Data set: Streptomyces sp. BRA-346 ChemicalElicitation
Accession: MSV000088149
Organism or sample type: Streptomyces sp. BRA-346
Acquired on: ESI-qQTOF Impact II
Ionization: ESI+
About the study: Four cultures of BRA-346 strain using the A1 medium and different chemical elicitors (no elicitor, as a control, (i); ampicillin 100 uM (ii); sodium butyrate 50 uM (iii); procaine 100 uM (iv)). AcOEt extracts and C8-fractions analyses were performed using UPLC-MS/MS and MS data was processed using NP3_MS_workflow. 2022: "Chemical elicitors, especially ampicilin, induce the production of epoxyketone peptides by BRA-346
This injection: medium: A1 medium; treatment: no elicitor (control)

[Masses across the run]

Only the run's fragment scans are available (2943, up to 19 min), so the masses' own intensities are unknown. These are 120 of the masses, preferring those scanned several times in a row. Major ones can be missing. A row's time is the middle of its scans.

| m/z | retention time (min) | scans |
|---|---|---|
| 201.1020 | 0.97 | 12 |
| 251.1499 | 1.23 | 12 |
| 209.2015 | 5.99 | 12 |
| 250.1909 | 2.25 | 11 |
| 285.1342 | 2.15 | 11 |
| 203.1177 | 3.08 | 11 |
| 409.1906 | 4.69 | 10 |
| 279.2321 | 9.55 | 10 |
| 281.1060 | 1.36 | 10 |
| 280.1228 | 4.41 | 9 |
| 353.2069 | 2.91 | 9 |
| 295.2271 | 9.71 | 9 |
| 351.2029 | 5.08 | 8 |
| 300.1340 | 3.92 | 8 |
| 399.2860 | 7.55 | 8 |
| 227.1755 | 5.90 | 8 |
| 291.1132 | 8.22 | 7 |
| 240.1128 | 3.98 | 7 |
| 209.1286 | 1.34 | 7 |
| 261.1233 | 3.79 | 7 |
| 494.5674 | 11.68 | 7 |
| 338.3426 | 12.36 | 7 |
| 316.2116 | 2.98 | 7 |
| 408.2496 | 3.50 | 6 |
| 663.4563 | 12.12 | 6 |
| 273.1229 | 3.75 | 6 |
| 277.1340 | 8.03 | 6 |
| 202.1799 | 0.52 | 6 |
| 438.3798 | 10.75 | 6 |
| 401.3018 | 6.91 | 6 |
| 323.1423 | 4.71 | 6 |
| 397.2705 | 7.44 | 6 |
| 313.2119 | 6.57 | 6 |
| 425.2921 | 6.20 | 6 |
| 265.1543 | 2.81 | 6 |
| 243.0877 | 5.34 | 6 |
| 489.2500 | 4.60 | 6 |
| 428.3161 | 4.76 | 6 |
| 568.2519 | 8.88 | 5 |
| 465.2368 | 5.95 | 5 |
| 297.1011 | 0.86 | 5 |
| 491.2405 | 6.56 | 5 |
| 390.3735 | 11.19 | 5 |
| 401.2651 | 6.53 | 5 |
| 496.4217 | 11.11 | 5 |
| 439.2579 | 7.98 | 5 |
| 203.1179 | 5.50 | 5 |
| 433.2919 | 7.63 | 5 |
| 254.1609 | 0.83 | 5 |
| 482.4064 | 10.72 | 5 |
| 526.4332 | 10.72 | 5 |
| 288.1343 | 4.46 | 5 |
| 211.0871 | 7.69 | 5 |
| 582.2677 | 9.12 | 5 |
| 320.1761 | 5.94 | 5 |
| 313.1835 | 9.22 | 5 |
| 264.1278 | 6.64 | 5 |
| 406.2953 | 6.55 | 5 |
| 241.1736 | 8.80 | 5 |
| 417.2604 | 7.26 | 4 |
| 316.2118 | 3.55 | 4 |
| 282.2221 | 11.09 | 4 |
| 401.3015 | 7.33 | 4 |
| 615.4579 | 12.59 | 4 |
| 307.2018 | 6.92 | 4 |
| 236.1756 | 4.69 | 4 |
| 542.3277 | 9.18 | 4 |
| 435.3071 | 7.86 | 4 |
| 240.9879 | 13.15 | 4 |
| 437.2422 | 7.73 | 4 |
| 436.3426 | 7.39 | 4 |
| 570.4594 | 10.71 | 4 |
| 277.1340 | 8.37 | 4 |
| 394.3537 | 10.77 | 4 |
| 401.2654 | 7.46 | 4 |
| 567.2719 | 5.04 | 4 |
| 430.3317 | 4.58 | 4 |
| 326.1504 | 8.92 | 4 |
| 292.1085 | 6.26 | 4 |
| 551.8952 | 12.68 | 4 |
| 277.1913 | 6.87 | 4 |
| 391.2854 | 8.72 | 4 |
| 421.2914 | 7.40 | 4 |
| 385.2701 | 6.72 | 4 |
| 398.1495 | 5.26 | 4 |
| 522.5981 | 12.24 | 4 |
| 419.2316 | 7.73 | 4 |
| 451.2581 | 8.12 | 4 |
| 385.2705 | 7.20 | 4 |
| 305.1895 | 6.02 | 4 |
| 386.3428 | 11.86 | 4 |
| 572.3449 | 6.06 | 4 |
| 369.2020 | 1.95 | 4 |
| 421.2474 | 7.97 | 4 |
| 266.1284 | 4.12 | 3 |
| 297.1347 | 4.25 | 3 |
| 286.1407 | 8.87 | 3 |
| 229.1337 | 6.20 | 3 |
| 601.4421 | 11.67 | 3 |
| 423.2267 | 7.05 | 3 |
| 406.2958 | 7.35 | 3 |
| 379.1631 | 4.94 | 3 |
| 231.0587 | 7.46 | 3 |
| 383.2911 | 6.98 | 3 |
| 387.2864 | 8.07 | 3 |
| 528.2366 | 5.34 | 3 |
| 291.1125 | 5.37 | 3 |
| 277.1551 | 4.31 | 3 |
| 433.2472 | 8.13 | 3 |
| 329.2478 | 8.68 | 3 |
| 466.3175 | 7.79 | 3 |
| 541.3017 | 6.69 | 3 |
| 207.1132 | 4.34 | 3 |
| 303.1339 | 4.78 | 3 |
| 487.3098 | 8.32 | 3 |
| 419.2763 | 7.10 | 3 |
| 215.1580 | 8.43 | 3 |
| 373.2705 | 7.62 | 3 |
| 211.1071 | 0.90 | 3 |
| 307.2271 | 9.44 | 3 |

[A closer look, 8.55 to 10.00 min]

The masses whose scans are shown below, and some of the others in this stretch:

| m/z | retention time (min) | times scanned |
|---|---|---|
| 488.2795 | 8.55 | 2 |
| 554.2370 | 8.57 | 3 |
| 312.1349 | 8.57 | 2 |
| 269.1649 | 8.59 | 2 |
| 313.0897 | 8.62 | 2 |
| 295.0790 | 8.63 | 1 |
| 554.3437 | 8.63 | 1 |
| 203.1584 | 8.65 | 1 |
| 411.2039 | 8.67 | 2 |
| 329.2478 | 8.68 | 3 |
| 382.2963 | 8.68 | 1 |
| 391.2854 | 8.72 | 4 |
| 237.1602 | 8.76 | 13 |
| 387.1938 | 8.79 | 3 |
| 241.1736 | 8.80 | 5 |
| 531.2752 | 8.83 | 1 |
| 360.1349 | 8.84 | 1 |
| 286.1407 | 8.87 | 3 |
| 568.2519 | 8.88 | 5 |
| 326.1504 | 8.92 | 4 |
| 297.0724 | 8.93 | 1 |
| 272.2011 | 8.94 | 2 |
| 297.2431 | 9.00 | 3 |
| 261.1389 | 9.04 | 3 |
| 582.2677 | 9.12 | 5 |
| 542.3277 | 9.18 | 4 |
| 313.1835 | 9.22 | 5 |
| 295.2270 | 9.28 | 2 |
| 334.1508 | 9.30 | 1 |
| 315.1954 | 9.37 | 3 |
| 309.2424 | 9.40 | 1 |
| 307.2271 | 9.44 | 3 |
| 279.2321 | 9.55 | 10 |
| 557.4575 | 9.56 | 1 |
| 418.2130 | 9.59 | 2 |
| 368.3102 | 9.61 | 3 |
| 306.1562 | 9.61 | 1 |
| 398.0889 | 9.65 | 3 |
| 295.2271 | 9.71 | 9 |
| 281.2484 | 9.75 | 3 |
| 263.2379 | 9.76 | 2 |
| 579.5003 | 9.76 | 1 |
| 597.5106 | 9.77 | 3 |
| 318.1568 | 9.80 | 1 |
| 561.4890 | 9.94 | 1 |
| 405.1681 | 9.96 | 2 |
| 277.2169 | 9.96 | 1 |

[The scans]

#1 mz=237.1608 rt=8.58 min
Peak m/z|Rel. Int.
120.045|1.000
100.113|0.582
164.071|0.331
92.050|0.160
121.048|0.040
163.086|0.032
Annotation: Procaine, C13H20N2O2, [M+H]+, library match (level 2). SMILES CCN(CC)CCOC(=O)c1ccc(N)cc1.
Annotated peaks:
  164.071 C9H10NO2+ from *CCOC(=O)c1ccc(N)cc1
  120.045 C7H6NO+ from *C(=O)c1ccc(N)cc1
  100.113 C6H14N+ (C7H7NO2 lost)
  92.050 C6H6N+ (C7H15NO2 lost)

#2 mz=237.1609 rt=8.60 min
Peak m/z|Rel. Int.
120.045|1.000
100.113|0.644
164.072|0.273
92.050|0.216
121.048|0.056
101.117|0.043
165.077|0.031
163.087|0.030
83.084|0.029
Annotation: C13H20N2O2, seen as [M+H]+. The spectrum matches Procaine, c1cc(N)ccc1C(=O)OCCN(CC)CC (MSI level 2).
Annotated peaks:
  164.072 C9H10NO2+ from *CCOC(=O)c1ccc(N)cc1
  120.045 C7H6NO+ from *C(=O)c1ccc(N)cc1
  100.113 C6H14N+ (C7H7NO2 lost)
  92.050 C6H6N+ (C7H15NO2 lost)

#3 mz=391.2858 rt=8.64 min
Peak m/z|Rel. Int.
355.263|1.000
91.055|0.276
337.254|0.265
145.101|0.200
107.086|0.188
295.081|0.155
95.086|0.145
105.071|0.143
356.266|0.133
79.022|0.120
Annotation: Ion formula C24H39O4+; adduct and structure open. Likely class: Steroids and steroid derivatives.
Annotated peaks:
  355.263 C24H35O2+ (2 H2O lost)
  337.254 C24H33O+ (3 H2O lost)
  107.086 C8H11+
  105.071 C8H9+
  95.086 C7H11+
  91.055 C7H7+

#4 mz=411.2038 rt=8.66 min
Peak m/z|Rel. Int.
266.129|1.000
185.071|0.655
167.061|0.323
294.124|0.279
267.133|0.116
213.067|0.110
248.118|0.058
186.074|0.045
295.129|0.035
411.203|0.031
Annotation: [M+H]+ of C22H26N4O4; probably CC(C)C(NC(=O)C(NC(=O)c1cc2c(cn1)[nH]c1ccccc12)C(C)C)C(=O)O or a near isomer. Likely class: Carboxylic acids and derivatives.
Annotated peaks:
  411.203 C22H27N4O4+ precursor
  294.124 C17H16N3O2+ (C5H11NO2 lost)
  266.129 C16H16N3O+ (C6H11NO3 lost)
  248.118 C16H14N3+ (C6H13NO4 lost)
  213.067 C12H9N2O2+ (C10H18N2O2 lost)
  185.071 C11H9N2O+
  167.061 C11H7N2+

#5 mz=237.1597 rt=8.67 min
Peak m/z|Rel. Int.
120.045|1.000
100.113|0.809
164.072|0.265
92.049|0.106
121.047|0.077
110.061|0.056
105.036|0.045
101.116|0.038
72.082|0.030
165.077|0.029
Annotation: Putatively Procaine (C13H20N2O2, [M+H]+): C(C)N(CC)CCOC(=O)c1ccc(N)cc1.
Annotated peaks:
  164.072 C9H10NO2+ from *CCOC(=O)c1ccc(N)cc1
  120.045 C7H6NO+ from *C(=O)c1ccc(N)cc1
  100.113 C6H14N+ (C7H7NO2 lost)
  92.049 C6H6N+ (C7H15NO2 lost)

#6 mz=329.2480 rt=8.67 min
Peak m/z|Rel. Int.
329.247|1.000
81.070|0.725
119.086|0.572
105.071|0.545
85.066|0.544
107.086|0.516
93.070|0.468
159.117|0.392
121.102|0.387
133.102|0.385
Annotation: Ion formula C22H33O2+; adduct and structure open. Likely class: Steroids and steroid derivatives.
Annotated peaks:
  329.247 C22H33O2+ precursor
  159.117 C12H15+ (C10H18O2 lost)
  133.102 C10H13+ (C12H20O2 lost)
  121.102 C9H13+
  119.086 C9H11+
  107.086 C8H11+
  105.071 C8H9+
  93.070 C7H9+
  85.066 C5H9O+
  81.070 C6H9+

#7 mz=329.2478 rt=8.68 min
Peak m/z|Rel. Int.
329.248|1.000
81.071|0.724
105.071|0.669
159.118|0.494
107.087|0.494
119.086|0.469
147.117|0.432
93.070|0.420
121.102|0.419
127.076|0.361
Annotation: Ion formula C22H33O2+; adduct and structure open. Likely class: Steroids and steroid derivatives.
Annotated peaks:
  329.248 C22H33O2+ precursor
  159.118 C12H15+ (C10H18O2 lost)
  147.117 C11H15+ (C11H18O2 lost)
  127.076 C7H11O2+
  121.102 C9H13+
  119.086 C9H11+
  107.087 C8H11+
  105.071 C8H9+
  93.070 C7H9+
  81.071 C6H9+

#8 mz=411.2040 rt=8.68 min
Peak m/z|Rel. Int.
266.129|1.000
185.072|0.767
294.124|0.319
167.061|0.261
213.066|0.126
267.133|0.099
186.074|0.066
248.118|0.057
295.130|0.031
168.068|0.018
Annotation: [M+H]+ of C22H26N4O4; probably CC(C)C(NC(=O)C(NC(=O)c1cc2c(cn1)[nH]c1ccccc12)C(C)C)C(=O)O or a near isomer. Likely class: Carboxylic acids and derivatives.
Annotated peaks:
  294.124 C17H16N3O2+ (C5H11NO2 lost)
  266.129 C16H16N3O+ (C6H11NO3 lost)
  248.118 C16H14N3+ (C6H13NO4 lost)
  213.066 C12H9N2O2+ (C10H18N2O2 lost)
  185.072 C11H9N2O+
  167.061 C11H7N2+

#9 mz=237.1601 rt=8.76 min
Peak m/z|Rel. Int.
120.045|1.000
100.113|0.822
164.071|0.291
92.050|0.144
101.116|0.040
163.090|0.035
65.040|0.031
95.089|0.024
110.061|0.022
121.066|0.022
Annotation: Likely Procaine, CCN(CC)CCOC(=O)c1ccc(N)cc1 (C13H20N2O2, [M+H]+). Likely class: Benzene and substituted derivatives.
Annotated peaks:
  164.071 C9H10NO2+ from *CCOC(=O)c1ccc(N)cc1
  120.045 C7H6NO+ from *C(=O)c1ccc(N)cc1
  100.113 C6H14N+ (C7H7NO2 lost)
  92.050 C6H6N+ (C7H15NO2 lost)
Ranked candidates for C13H20N2O2 [M+H]+:
  Procaine, CCN(CC)CCOC(=O)c1ccc(N)cc1 (89%)
  Metabutethamine, CC(C)CNCCOC(=O)c1cccc(N)c1 (4%)
  not listed (7%)

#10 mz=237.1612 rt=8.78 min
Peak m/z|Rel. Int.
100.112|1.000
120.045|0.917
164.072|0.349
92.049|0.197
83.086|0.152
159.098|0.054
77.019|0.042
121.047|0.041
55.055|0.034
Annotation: Likely Procaine, CCN(CC)CCOC(=O)c1ccc(N)cc1 (C13H20N2O2, [M+H]+).
Annotated peaks:
  164.072 C9H10NO2+ from *CCOC(=O)c1ccc(N)cc1
  120.045 C7H6NO+ from *C(=O)c1ccc(N)cc1
  100.112 C6H14N+ (C7H7NO2 lost)
  92.049 C6H6N+ (C7H15NO2 lost)
  83.086 C6H11+ (C7H10N2O2 lost)
Ranked candidates for C13H20N2O2 [M+H]+:
  Procaine, CCN(CC)CCOC(=O)c1ccc(N)cc1 (88%)
  Metabutethamine, CC(C)CNCCOC(=O)c1cccc(N)c1 (4%)
  not listed (8%)

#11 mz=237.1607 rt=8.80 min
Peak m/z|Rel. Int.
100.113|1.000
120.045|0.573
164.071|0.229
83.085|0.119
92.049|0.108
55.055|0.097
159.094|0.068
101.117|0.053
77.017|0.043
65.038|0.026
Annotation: Likely Procaine, CCN(CC)CCOC(=O)c1ccc(N)cc1 (C13H20N2O2, [M+H]+). Likely class: Benzene and substituted derivatives.
Annotated peaks:
  164.071 C9H10NO2+ from *CCOC(=O)c1ccc(N)cc1
  120.045 C7H6NO+ from *C(=O)c1ccc(N)cc1
  100.113 C6H14N+ (C7H7NO2 lost)
  92.049 C6H6N+ (C7H15NO2 lost)
  83.085 C6H11+ (C7H10N2O2 lost)
  55.055 C4H7+ (C9H14N2O2 lost)
Ranked candidates for C13H20N2O2 [M+H]+:
  Procaine, CCN(CC)CCOC(=O)c1ccc(N)cc1 (87%)
  Metabutethamine, CC(C)CNCCOC(=O)c1cccc(N)c1 (4%)
  not listed (9%)

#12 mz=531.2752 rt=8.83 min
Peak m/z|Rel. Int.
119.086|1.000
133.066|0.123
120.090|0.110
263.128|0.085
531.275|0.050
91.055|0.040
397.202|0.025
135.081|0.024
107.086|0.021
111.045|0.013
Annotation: Ranked ion formulas (unconfirmed): C29H40KN4O3+, score 0.58. Top candidate: [M+K]+ of C29H40N4O3. Assuming C29H40KN4O3+: fragments: 263.128 C11H20KN4O+, 133.066 C9H9O+, 119.086 C9H11+, 91.055 C7H7+.

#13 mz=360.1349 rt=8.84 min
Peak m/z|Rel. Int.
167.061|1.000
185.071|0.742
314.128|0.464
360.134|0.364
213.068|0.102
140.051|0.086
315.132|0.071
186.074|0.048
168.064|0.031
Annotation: Likely O=C(NC(Cc1ccccc1)C(=O)O)c1nccc2c1[nH]c1ccccc12 (C21H17N3O3, [M+H]+). Likely class: Carboxylic acids and derivatives.
Annotated peaks:
  360.134 C21H18N3O3+ precursor
  185.071 C11H9N2O+ (C10H9NO2 lost)
  167.061 C11H7N2+ from *c1nccc2c1[nH]c1ccccc12
  140.051 C10H6N+
Ranked candidates for C21H17N3O3 [M+H]+:
  O=C(NC(Cc1ccccc1)C(=O)O)c1nccc2c1[nH]c1ccccc12 (73%)
  O=C(NC(Cc1ccccc1)C(=O)O)c1cc2c(cn1)[nH]c1ccccc12 (6%)
  not listed (21%)

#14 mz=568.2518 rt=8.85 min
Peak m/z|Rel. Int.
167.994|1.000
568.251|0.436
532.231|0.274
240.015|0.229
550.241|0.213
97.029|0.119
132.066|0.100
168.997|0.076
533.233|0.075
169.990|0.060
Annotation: Precursor loses H2O to 550.241, 2 H2O to 532.231. By mass alone: 132.066 C5H10NO3+. Ranked ion formulas (unconfirmed): C26H38N3O11+, score 0.36.

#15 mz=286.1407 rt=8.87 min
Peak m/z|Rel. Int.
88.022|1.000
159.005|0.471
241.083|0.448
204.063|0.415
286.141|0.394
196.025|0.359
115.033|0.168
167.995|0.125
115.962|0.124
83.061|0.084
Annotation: C13H24N3S2+; most likely C13H23N3S2 as [M+H]+. No structure assigned.
Annotated peaks:
  286.141 C13H24N3S2+ precursor
  241.083 C11H17N2S2+ (C2H7N lost)
  204.063 C7H14N3S2+ (C6H10 lost)
  159.005 C5H7N2S2+ (C8H17N lost)
  115.962 C3H2NS2+ (C10H22N2 lost)
  115.033 C4H7N2S+ (C9H17NS lost)
  88.022 C3H6NS+ (C10H18N2S lost)
  83.061 C4H7N2+
Ranked candidates for C13H23N3S2 [M+H]+:
  CN(C)C(=S)C(=NC1CCCCC1)C(=S)N(C)C (in silico) (19%)
  not listed (81%)

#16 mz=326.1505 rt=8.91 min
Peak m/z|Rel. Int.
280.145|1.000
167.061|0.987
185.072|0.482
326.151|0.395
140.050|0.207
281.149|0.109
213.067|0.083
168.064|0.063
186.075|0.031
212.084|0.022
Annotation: C18H20N3O3+; most likely C18H19N3O3 as [M+H]+. No structure assigned.
Annotated peaks:
  326.151 C18H20N3O3+ precursor
  280.145 C17H18N3O+ (CH2O2 lost)
  213.067 C12H9N2O2+ (C6H11NO lost)
  185.072 C11H9N2O+ (C7H11NO2 lost)
  167.061 C11H7N2+ (C7H13NO3 lost)
  140.050 C10H6N+ (C8H14N2O3 lost)
Ranked candidates for C18H19N3O3 [M+H]+:
  CCC(C)C(NC(=O)c1cc2c(cn1)[nH]c1ccccc12)C(=O)O (12%)
  CCC(C)C(NC(=O)c1nccc2c1[nH]c1ccccc12)C(=O)O (in silico) (9%)
  CC(C)CC(NC(=O)c1cc2c(cn1)[nH]c1ccccc12)C(=O)O (5%)
  not listed (74%)

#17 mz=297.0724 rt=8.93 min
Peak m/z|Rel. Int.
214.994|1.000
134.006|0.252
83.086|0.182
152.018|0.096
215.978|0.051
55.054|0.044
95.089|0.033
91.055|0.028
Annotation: Tentatively N-cyclohexyl-1,3-benzothiazole-2-sulfonamide, O=S(=O)(NC1CCCCC1)c1nc2ccccc2s1 (C13H16N2O2S2, [M+H]+). Likely class: Benzothiazoles.
Annotated peaks:
  214.994 C7H7N2O2S2+ (C6H10 lost)
  152.018 C7H6NOS+ (C6H11NOS lost)
  134.006 C7H4NS+ (C6H13NO2S lost)
  83.086 C6H11+
  55.054 C4H7+
Ranked candidates for C13H16N2O2S2 [M+H]+:
  N-cyclohexyl-1,3-benzothiazole-2-sulfonamide, O=S(=O)(NC1CCCCC1)c1nc2ccccc2s1 (58%)
  not listed (42%)

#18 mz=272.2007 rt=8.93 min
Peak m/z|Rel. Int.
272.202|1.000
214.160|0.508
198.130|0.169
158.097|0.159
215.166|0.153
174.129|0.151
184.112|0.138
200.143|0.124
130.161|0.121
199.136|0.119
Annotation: Tentative composition C18H26NO+. A better scan would help confirm this.
Annotated peaks:
  272.202 C18H26NO+ precursor
  214.160 C15H20N+ (C3H6O lost)
  199.136 C14H17N+•
  184.112 C13H14N+ (C5H12O lost)
  174.129 C12H16N+ (C6H10O lost)
  158.097 C11H12N+ (C7H14O lost)

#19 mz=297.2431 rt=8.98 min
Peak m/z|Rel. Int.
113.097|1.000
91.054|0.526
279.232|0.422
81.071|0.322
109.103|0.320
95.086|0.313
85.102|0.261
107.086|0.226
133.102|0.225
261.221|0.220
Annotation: Ion formula C18H33O3+; adduct and structure open. Likely class: Fatty Acyls.
Annotated peaks:
  279.232 C18H31O2+ (H2O lost)
  261.221 C18H29O+ (2 H2O lost)
  133.102 C10H13+
  113.097 C7H13O+ (C11H20O2 lost)
  109.103 C8H13+ (C10H20O3 lost)
  107.086 C8H11+ (C10H22O3 lost)
  95.086 C7H11+
  91.054 C7H7+
  85.102 C6H13+
  81.071 C6H9+

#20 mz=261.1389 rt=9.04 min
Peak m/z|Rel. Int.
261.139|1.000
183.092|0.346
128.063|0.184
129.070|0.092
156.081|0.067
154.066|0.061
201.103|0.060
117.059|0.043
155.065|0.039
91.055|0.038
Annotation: Tentatively 2,5-dibenzylpyrazine, c1ccc(Cc2cnc(Cc3ccccc3)cn2)cc1 or a related isomer (C18H16N2, [M+H]+).
Annotated peaks:
  261.139 C18H17N2+ precursor
  183.092 C12H11N2+ (C6H6 lost)
  156.081 C11H10N+ (C7H7N lost)
  154.066 C11H8N+ (C7H9N lost)
  129.070 C10H9+ (C8H8N2 lost)
  128.063 C10H8+•
  91.055 C7H7+ (C11H10N2 lost)
Ranked candidates for C18H16N2 [M+H]+:
  2,5-dibenzylpyrazine, c1ccc(Cc2cnc(Cc3ccccc3)cn2)cc1 (37%)
  4,6-dibenzylpyrimidine, c1ccc(Cc2cc(Cc3ccccc3)ncn2)cc1 (4%)
  not listed (59%)

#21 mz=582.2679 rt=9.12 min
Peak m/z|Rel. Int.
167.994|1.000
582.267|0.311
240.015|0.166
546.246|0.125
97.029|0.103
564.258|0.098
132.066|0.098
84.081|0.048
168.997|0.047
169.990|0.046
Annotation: Precursor loses 2 H2O to 546.246. By mass alone: 132.066 C5H10NO3+, 97.029 C5H5O2+.

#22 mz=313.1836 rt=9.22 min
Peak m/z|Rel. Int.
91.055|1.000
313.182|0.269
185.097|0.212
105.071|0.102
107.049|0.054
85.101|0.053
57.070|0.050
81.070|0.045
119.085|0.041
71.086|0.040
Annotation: [M+H]+ of C17H28O3S; probably 4-undecylbenzenesulfonic acid, CCCCCCCCCCCc1ccc(S(=O)(=O)O)cc1 or a near isomer. Likely class: Benzene and substituted derivatives.
Annotated peaks:
  313.182 C17H29O3S+ precursor
  107.049 C7H7O+
  105.071 C8H9+
  91.055 C7H7+
  85.101 C6H13+
  81.070 C6H9+
  71.086 C5H11+
  57.070 C4H9+

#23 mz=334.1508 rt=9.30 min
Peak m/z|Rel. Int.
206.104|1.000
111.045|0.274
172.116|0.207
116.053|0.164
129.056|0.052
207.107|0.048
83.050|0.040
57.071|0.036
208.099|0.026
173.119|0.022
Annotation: By mass alone: 129.056 C6H9O3+. Ranked ion formulas (unconfirmed): C15H28NO3S2+, score 0.46.

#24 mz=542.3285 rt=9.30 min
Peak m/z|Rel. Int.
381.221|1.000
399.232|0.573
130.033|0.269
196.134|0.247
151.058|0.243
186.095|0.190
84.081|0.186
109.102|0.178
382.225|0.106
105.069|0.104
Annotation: By mass alone: 109.102 C8H13+, 84.081 C5H10N+. Possible markers: 84.081 (lysine or pipecolate immonium).

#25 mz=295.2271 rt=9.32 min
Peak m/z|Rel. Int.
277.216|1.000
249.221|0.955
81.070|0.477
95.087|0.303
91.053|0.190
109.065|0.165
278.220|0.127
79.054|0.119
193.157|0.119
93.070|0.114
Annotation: C18H31O3+; most likely C18H30O3 as [M+H]+. No structure assigned.
Annotated peaks:
  277.216 C18H29O2+ (H2O lost)
  249.221 C17H29O+ (CH2O2 lost)
  109.065 C7H9O+ (C11H22O2 lost)
  95.087 C7H11+
  93.070 C7H9+
  81.070 C6H9+
  79.054 C6H7+

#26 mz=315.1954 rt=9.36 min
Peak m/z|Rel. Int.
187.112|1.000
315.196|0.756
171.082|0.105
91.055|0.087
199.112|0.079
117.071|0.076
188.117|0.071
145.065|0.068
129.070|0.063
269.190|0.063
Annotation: 1,4a-dimethyl-9-oxo-7-propan-2-yl-3,4,10,10a-tetrahydro-2H-phenanthrene-1-carboxylic acid, C20H26O3, [M+H]+, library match (level 2). SMILES CC(C)c1ccc2c(c1)C(=O)CC1C(C)(C(=O)O)CCCC21C. (Lipids and lipid-like molecules / Prenol lipids).
Annotated peaks:
  315.196 C20H27O3+ precursor
  269.190 C19H25O+ (CH2O2 lost)
  199.112 C14H15O+ (C6H12O2 lost)
  187.112 C13H15O+ (C7H12O2 lost)
  171.082 C12H11O+ (C8H16O2 lost)
  145.065 C10H9O+ (C10H18O2 lost)
  129.070 C10H9+ (C10H18O3 lost)
  117.071 C9H9+ (C11H18O3 lost)
  91.055 C7H7+ benzyl/tropylium

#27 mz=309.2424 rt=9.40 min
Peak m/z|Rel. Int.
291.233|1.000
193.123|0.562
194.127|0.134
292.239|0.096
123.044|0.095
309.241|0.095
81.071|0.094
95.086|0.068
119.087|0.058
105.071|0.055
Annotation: C19H33O3+; most likely C19H32O3 as [M+H]+. No structure assigned. A better scan would help confirm this.
Annotated peaks:
  309.241 C19H33O3+ precursor
  291.233 C19H31O2+ (H2O lost)
  193.123 C12H17O2+ (C7H16O lost)
  123.044 C7H7O2+ (C12H26O lost)
  105.071 C8H9+
  95.086 C7H11+

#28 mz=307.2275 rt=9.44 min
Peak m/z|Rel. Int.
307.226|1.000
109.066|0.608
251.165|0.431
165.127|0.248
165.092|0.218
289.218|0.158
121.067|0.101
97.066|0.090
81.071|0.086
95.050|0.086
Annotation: Ion formula C19H31O3+; adduct and structure open.
Annotated peaks:
  307.226 C19H31O3+ precursor
  289.218 C19H29O2+ (H2O lost)
  251.165 C15H23O3+ (C4H8 lost)
  165.127 C11H17O+ (C8H14O2 lost)
  165.092 C10H13O2+ (C9H18O lost)
  109.066 C7H9O+ (C12H22O2 lost)
  97.066 C6H9O+
  95.050 C6H7O+
  81.071 C6H9+

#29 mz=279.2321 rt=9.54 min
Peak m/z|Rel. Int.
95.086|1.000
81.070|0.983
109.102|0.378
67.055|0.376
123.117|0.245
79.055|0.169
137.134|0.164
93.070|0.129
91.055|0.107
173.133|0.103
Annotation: Ion formula C18H31O2+; adduct and structure open.
Annotated peaks:
  137.134 C10H17+ (C8H14O2 lost)
  123.117 C9H15+ (C9H16O2 lost)
  109.102 C8H13+ (C10H18O2 lost)
  95.086 C7H11+ (C11H20O2 lost)
  93.070 C7H9+ (C11H22O2 lost)
  91.055 C7H7+ (C11H24O2 lost)
  81.070 C6H9+ (C12H22O2 lost)
  79.055 C6H7+
  67.055 C5H7+

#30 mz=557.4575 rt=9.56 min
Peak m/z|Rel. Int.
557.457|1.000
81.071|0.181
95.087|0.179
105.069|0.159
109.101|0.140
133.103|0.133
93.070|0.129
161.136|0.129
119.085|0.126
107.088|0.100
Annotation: Tentative composition C36H61O4+.

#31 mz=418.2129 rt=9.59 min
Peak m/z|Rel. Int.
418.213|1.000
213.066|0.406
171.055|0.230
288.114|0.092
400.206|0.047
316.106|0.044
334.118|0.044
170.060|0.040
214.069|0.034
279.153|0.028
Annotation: C25H28N3O3+; most likely C25H27N3O3 as [M+H]+. No structure assigned.
Annotated peaks:
  418.213 C25H28N3O3+ precursor
  400.206 C25H26N3O2+ (H2O lost)
  288.114 C18H14N3O+ (C7H14O2 lost)
  213.066 C12H9N2O2+
  170.060 C11H8NO+

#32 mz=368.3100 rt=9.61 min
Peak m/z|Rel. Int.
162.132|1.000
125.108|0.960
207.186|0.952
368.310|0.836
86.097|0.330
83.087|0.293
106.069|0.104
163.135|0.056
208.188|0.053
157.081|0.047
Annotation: Ranked ion formulas (unconfirmed): C21H42N3S+, score 0.75. Top candidate: [M+H]+ of C21H41N3S. Assuming C21H42N3S+: assigned product ions: 207.186 C13H23N2+, 162.132 C8H20NS+, 125.108 C7H13N2+, 106.069 C4H12NS+, 86.097 C5H12N+, 83.087 C6H11+.

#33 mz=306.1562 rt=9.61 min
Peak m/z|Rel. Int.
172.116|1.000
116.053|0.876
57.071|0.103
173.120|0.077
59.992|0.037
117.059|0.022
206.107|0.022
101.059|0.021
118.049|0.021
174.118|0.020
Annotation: Ranked ion formulas (unconfirmed): C14H28NO2S2+, score 0.75. Top candidate: [M+H]+ of C14H27NO2S2. Assuming C14H28NO2S2+: peaks explained: 172.116 C9H18NS+, 116.053 C5H10NS+.

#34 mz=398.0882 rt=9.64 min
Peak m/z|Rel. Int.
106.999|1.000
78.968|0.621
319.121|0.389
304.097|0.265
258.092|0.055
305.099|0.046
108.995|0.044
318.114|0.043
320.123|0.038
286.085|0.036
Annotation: Ranked ion formulas (unconfirmed): C21H20NO3S2+, score 0.50. Top candidate: [M+H]+ of C21H19NO3S2. Assuming C21H20NO3S2+: peaks explained: 318.114 C20H16NO3+, 304.097 C19H14NO3+, 258.092 C18H12NO+, 108.995 C2H5O3S+, 106.999 C3H7S2+, 78.968 CH3S2+.

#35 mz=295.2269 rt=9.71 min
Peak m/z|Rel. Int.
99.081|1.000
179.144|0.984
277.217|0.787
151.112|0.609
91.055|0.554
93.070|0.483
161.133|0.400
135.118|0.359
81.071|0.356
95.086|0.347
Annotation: C18H31O3+; most likely C18H30O3 as [M+H]+. No structure assigned.
Annotated peaks:
  277.217 C18H29O2+ (H2O lost)
  179.144 C12H19O+ (C6H12O2 lost)
  161.133 C12H17+ (C6H14O3 lost)
  151.112 C10H15O+ (C8H16O2 lost)
  135.118 C10H15+ (C8H16O3 lost)
  99.081 C6H11O+ (C12H20O2 lost)
  95.086 C7H11+
  93.070 C7H9+
  91.055 C7H7+
  81.071 C6H9+

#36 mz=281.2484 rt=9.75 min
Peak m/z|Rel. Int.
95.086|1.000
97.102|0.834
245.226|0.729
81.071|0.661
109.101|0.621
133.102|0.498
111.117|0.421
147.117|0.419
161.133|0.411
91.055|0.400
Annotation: Ion formula C18H33O2+; adduct and structure open. Likely class: Fatty Acyls. May be an in-source fragment.
Annotated peaks:
  245.226 C18H29+ (2 H2O lost)
  147.117 C11H15+
  133.102 C10H13+
  111.117 C8H15+ (C10H18O2 lost)
  109.101 C8H13+ (C10H20O2 lost)
  97.102 C7H13+ (C11H20O2 lost)
  95.086 C7H11+ (C11H22O2 lost)
  91.055 C7H7+
  81.071 C6H9+

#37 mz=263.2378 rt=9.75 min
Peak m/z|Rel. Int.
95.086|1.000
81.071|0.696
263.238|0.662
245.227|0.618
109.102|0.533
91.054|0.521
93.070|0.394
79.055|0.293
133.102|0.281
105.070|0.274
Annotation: Ion formula C18H31O+; adduct and structure open. May be an in-source fragment.
Annotated peaks:
  263.238 C18H31O+ precursor
  245.227 C18H29+ (H2O lost)
  133.102 C10H13+ (C8H18O lost)
  109.102 C8H13+ (C10H18O lost)
  105.070 C8H9+ (C10H22O lost)
  95.086 C7H11+ (C11H20O lost)
  93.070 C7H9+ (C11H22O lost)
  91.054 C7H7+ (C11H24O lost)
  81.071 C6H9+ (C12H22O lost)
  79.055 C6H7+ (C12H24O lost)

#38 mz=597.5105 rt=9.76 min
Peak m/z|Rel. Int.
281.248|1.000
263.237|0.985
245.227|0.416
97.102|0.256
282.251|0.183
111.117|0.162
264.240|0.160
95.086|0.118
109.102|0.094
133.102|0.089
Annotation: Ion formula C36H69O6+; adduct and structure open. Likely class: Fatty Acyls.
Annotated peaks:
  281.248 C18H33O2+
  263.237 C18H31O+
  245.227 C18H29+
  133.102 C10H13+
  111.117 C8H15+
  109.102 C8H13+
  97.102 C7H13+
  95.086 C7H11+

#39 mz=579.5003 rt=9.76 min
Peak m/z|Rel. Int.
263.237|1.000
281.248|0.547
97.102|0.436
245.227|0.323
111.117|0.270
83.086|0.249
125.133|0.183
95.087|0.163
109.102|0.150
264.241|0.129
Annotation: Ion formula C36H67O5+; adduct and structure open. Likely class: Fatty Acyls.
Annotated peaks:
  281.248 C18H33O2+
  263.237 C18H31O+
  245.227 C18H29+
  125.133 C9H17+
  111.117 C8H15+
  109.102 C8H13+
  97.102 C7H13+
  95.087 C7H11+
  83.086 C6H11+

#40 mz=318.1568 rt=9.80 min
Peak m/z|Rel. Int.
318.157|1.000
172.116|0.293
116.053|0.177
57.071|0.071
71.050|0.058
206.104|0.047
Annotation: Ranked ion formulas (unconfirmed): C15H28NO2S2+, score 0.76. Top candidate: [M+H]+ of C15H27NO2S2. Assuming C15H28NO2S2+: fragment formulas: 206.104 C9H20NS2+, 172.116 C9H18NS+, 116.053 C5H10NS+, 71.050 C4H7O+, 57.071 C4H9+.

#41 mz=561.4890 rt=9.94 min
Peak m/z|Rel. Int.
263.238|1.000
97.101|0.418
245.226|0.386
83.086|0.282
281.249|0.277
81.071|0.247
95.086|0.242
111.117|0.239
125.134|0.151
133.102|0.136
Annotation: Ion formula C36H65O4+; adduct and structure open. Likely class: Fatty Acyls.
Annotated peaks:
  281.249 C18H33O2+
  263.238 C18H31O+
  245.226 C18H29+
  133.102 C10H13+
  125.134 C9H17+
  111.117 C8H15+
  97.101 C7H13+
  95.086 C7H11+
  83.086 C6H11+
  81.071 C6H9+

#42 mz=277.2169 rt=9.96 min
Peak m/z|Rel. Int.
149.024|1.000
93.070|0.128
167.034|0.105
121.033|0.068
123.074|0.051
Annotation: Tentative composition C18H29O2+. Much of the strong signal is not assigned to this ion.

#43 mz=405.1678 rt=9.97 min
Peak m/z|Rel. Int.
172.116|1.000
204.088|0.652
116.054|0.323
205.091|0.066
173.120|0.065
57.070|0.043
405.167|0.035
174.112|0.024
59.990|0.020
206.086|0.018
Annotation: Ranked ion formulas (unconfirmed): C21H29N2O2S2+, score 0.16; C17H29N2O7S+, score 0.09.

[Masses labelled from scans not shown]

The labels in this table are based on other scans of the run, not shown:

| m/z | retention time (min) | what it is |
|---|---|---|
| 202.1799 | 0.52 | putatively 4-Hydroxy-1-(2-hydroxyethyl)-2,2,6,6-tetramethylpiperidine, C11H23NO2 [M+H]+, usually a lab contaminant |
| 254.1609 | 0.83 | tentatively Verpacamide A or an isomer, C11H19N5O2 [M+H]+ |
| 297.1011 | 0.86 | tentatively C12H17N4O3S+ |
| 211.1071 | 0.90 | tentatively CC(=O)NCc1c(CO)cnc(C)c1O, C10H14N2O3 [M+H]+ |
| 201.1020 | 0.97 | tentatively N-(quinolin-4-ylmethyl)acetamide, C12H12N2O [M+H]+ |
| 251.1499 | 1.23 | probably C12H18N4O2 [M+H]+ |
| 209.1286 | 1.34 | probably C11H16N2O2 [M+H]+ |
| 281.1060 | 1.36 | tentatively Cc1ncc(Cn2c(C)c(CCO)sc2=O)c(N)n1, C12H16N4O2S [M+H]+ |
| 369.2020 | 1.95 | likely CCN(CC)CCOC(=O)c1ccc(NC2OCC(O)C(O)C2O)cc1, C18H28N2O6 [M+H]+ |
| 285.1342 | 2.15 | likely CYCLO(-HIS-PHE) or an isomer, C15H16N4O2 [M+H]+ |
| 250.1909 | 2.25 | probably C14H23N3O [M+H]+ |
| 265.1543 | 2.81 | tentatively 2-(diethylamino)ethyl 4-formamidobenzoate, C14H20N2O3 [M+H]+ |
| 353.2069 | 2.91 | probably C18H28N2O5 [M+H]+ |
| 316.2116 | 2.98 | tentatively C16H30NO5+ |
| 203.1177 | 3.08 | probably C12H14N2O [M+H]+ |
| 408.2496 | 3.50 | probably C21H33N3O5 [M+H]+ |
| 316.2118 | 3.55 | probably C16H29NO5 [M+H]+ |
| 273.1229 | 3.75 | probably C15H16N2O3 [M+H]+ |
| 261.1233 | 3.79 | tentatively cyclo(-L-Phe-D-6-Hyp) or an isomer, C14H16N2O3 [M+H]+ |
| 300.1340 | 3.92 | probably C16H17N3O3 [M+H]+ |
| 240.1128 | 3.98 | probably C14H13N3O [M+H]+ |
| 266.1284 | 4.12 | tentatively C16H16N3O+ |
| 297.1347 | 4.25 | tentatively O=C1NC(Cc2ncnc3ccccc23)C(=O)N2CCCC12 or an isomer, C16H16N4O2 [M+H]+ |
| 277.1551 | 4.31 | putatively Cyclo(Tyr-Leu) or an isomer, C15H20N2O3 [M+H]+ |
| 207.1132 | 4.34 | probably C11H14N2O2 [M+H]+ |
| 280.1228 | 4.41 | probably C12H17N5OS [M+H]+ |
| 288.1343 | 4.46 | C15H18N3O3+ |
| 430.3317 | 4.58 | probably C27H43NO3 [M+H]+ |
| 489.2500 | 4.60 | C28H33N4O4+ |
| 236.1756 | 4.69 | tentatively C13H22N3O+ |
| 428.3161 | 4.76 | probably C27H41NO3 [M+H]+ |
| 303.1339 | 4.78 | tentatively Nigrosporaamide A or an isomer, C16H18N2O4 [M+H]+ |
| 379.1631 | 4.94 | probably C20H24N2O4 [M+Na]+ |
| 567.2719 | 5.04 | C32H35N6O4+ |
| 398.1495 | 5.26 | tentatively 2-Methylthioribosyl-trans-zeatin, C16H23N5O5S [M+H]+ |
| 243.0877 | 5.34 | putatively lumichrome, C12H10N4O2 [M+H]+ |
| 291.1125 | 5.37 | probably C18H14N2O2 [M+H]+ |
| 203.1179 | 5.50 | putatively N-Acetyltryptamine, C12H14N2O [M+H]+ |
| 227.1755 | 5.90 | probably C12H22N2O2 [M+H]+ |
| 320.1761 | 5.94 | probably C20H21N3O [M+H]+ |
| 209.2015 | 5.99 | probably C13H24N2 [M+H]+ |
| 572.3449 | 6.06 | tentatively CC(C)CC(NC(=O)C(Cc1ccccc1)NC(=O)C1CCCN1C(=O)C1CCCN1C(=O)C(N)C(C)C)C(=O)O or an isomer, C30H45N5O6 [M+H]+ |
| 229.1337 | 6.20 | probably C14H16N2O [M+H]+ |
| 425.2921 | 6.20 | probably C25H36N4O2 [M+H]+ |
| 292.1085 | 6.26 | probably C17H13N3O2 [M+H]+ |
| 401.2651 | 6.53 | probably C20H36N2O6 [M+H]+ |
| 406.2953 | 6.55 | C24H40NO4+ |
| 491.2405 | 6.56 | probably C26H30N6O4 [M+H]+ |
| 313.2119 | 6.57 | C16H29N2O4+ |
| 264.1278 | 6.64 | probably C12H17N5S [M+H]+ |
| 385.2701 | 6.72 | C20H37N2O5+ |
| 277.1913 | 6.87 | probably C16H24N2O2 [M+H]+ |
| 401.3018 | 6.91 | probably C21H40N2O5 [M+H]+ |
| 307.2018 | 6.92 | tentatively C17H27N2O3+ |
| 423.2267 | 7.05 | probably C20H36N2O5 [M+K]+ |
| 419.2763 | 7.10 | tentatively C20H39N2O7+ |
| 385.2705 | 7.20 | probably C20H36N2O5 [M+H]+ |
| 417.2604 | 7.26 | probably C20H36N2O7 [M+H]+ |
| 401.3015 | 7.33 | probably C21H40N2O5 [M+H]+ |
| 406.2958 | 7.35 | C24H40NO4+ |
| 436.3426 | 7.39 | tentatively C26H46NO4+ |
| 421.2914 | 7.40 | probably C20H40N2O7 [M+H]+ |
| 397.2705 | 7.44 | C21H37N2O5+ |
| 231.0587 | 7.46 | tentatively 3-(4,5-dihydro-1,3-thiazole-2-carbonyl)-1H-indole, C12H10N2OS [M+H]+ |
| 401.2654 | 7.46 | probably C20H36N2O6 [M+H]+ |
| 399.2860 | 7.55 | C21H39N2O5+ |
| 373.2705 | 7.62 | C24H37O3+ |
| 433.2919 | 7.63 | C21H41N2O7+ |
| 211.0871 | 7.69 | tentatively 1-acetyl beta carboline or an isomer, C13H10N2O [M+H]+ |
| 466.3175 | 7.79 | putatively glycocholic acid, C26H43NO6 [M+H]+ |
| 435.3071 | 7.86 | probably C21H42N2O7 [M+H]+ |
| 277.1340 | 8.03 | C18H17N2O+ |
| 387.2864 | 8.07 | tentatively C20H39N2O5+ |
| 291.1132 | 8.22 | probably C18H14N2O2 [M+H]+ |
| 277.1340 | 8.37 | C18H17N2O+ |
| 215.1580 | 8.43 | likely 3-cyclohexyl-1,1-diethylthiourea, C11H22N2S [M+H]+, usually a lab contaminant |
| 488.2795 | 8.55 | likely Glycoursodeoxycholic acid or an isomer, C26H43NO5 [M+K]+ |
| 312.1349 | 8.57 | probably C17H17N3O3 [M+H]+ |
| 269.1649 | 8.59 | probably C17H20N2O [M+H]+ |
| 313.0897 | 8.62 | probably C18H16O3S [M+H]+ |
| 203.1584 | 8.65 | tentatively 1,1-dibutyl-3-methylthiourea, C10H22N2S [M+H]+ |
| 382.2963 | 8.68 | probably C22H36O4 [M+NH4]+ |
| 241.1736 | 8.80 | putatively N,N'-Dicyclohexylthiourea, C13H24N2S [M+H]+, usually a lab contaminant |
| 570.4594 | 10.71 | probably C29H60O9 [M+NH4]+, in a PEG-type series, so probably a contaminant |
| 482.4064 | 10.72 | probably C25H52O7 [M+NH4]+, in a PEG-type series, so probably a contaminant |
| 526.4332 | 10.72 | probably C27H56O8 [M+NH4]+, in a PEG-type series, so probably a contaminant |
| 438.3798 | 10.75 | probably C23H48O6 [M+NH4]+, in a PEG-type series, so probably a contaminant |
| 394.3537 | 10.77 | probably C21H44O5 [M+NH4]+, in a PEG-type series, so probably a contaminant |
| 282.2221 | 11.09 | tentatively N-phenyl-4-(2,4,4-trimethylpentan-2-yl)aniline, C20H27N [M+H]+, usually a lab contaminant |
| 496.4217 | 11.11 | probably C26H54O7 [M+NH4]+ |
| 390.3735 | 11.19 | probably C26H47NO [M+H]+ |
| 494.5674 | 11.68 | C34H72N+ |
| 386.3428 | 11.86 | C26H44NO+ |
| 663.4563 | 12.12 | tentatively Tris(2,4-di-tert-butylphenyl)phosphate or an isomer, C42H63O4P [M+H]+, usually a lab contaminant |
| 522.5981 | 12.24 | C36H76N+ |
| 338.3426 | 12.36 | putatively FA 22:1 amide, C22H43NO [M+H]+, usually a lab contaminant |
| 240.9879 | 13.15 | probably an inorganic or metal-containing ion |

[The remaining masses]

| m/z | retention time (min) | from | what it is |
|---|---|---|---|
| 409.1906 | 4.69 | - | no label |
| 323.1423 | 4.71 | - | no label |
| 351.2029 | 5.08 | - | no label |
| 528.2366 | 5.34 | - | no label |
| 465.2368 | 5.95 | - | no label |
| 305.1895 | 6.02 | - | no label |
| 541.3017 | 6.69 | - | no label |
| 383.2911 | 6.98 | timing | probably [M+H-H2O]+ of the molecule that gives 401.3018 (C21H40N2O5) |
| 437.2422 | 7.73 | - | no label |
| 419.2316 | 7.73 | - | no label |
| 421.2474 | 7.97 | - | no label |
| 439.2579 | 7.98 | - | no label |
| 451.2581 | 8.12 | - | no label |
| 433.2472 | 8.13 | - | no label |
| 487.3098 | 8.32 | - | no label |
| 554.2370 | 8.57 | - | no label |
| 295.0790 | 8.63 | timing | probably [M+H-H2O]+ of the molecule that gives 313.0897 (C18H16O3S) |
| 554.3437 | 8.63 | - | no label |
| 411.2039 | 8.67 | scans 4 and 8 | likely CC(C)C(NC(=O)C(NC(=O)c1cc2c(cn1)[nH]c1ccccc12)C(C)C)C(=O)O or an isomer, C22H26N4O4 [M+H]+ |
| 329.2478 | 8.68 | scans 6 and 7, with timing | probably [M+H-2H2O]+ of the molecule that gives 382.2963 (C22H36O4) |
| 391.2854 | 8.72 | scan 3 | C24H39O4+ |
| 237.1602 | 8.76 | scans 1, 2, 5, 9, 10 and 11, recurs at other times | putatively Procaine, C13H20N2O2 [M+H]+ (perhaps background, or a peak's tail) |
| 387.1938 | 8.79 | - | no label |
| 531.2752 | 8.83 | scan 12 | no label |
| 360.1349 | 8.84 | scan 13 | likely O=C(NC(Cc1ccccc1)C(=O)O)c1nccc2c1[nH]c1ccccc12, C21H17N3O3 [M+H]+ |
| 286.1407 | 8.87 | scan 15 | probably C13H23N3S2 [M+H]+ |
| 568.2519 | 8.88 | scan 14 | no label |
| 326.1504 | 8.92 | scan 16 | probably C18H19N3O3 [M+H]+ |
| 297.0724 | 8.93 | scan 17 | tentatively N-cyclohexyl-1,3-benzothiazole-2-sulfonamide, C13H16N2O2S2 [M+H]+, usually a lab contaminant |
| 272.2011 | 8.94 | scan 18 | tentatively C18H26NO+ |
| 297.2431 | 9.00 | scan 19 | C18H33O3+ |
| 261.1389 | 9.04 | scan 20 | tentatively 2,5-dibenzylpyrazine or an isomer, C18H16N2 [M+H]+ |
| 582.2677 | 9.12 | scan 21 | no label |
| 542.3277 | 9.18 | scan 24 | no label |
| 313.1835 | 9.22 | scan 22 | likely 4-undecylbenzenesulfonic acid or an isomer, C17H28O3S [M+H]+, usually a lab contaminant |
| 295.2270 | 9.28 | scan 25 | probably C18H30O3 [M+H]+ |
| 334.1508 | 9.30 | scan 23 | no label |
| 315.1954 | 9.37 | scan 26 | putatively 1,4a-dimethyl-9-oxo-7-propan-2-yl-3,4,10,10a-tetrahydro-2H-phenanthrene-1-carboxylic acid, C20H26O3 [M+H]+ |
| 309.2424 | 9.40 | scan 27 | probably C19H32O3 [M+H]+ |
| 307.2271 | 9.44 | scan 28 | C19H31O3+ |
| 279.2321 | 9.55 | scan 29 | C18H31O2+ |
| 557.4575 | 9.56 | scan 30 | tentatively C36H61O4+ |
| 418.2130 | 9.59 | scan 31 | probably C25H27N3O3 [M+H]+ |
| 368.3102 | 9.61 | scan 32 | no label |
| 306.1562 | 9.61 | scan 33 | no label |
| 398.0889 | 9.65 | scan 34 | no label |
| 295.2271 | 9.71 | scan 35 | probably C18H30O3 [M+H]+ |
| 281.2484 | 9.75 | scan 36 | C18H33O2+ |
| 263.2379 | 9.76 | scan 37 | C18H31O+ |
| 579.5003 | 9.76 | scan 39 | C36H67O5+ |
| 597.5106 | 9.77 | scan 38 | C36H69O6+ |
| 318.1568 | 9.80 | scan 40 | no label |
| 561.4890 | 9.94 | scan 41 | C36H65O4+ |
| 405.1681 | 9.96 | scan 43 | no label |
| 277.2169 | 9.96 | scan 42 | tentatively C18H29O2+ (the spectrum may be mixed) |
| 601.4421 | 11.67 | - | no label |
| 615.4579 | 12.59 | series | likely a PEG-type polymer or detergent, in a series with steps of C2H4O |
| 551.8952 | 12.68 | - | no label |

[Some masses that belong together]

- At 6.91 min, 2 masses probably come from one molecule, C21H40N2O5: 401.3018 [M+H]+ and 383.2911 [M+H-H2O]+.
- At 8.62 min, 2 masses probably come from one molecule, C18H16O3S: 313.0897 [M+H]+ and 295.0790 [M+H-H2O]+.
- At 8.68 min, 2 masses probably come from one molecule, C22H36O4: 382.2963 [M+NH4]+ and 329.2478 [M+H-2H2O]+.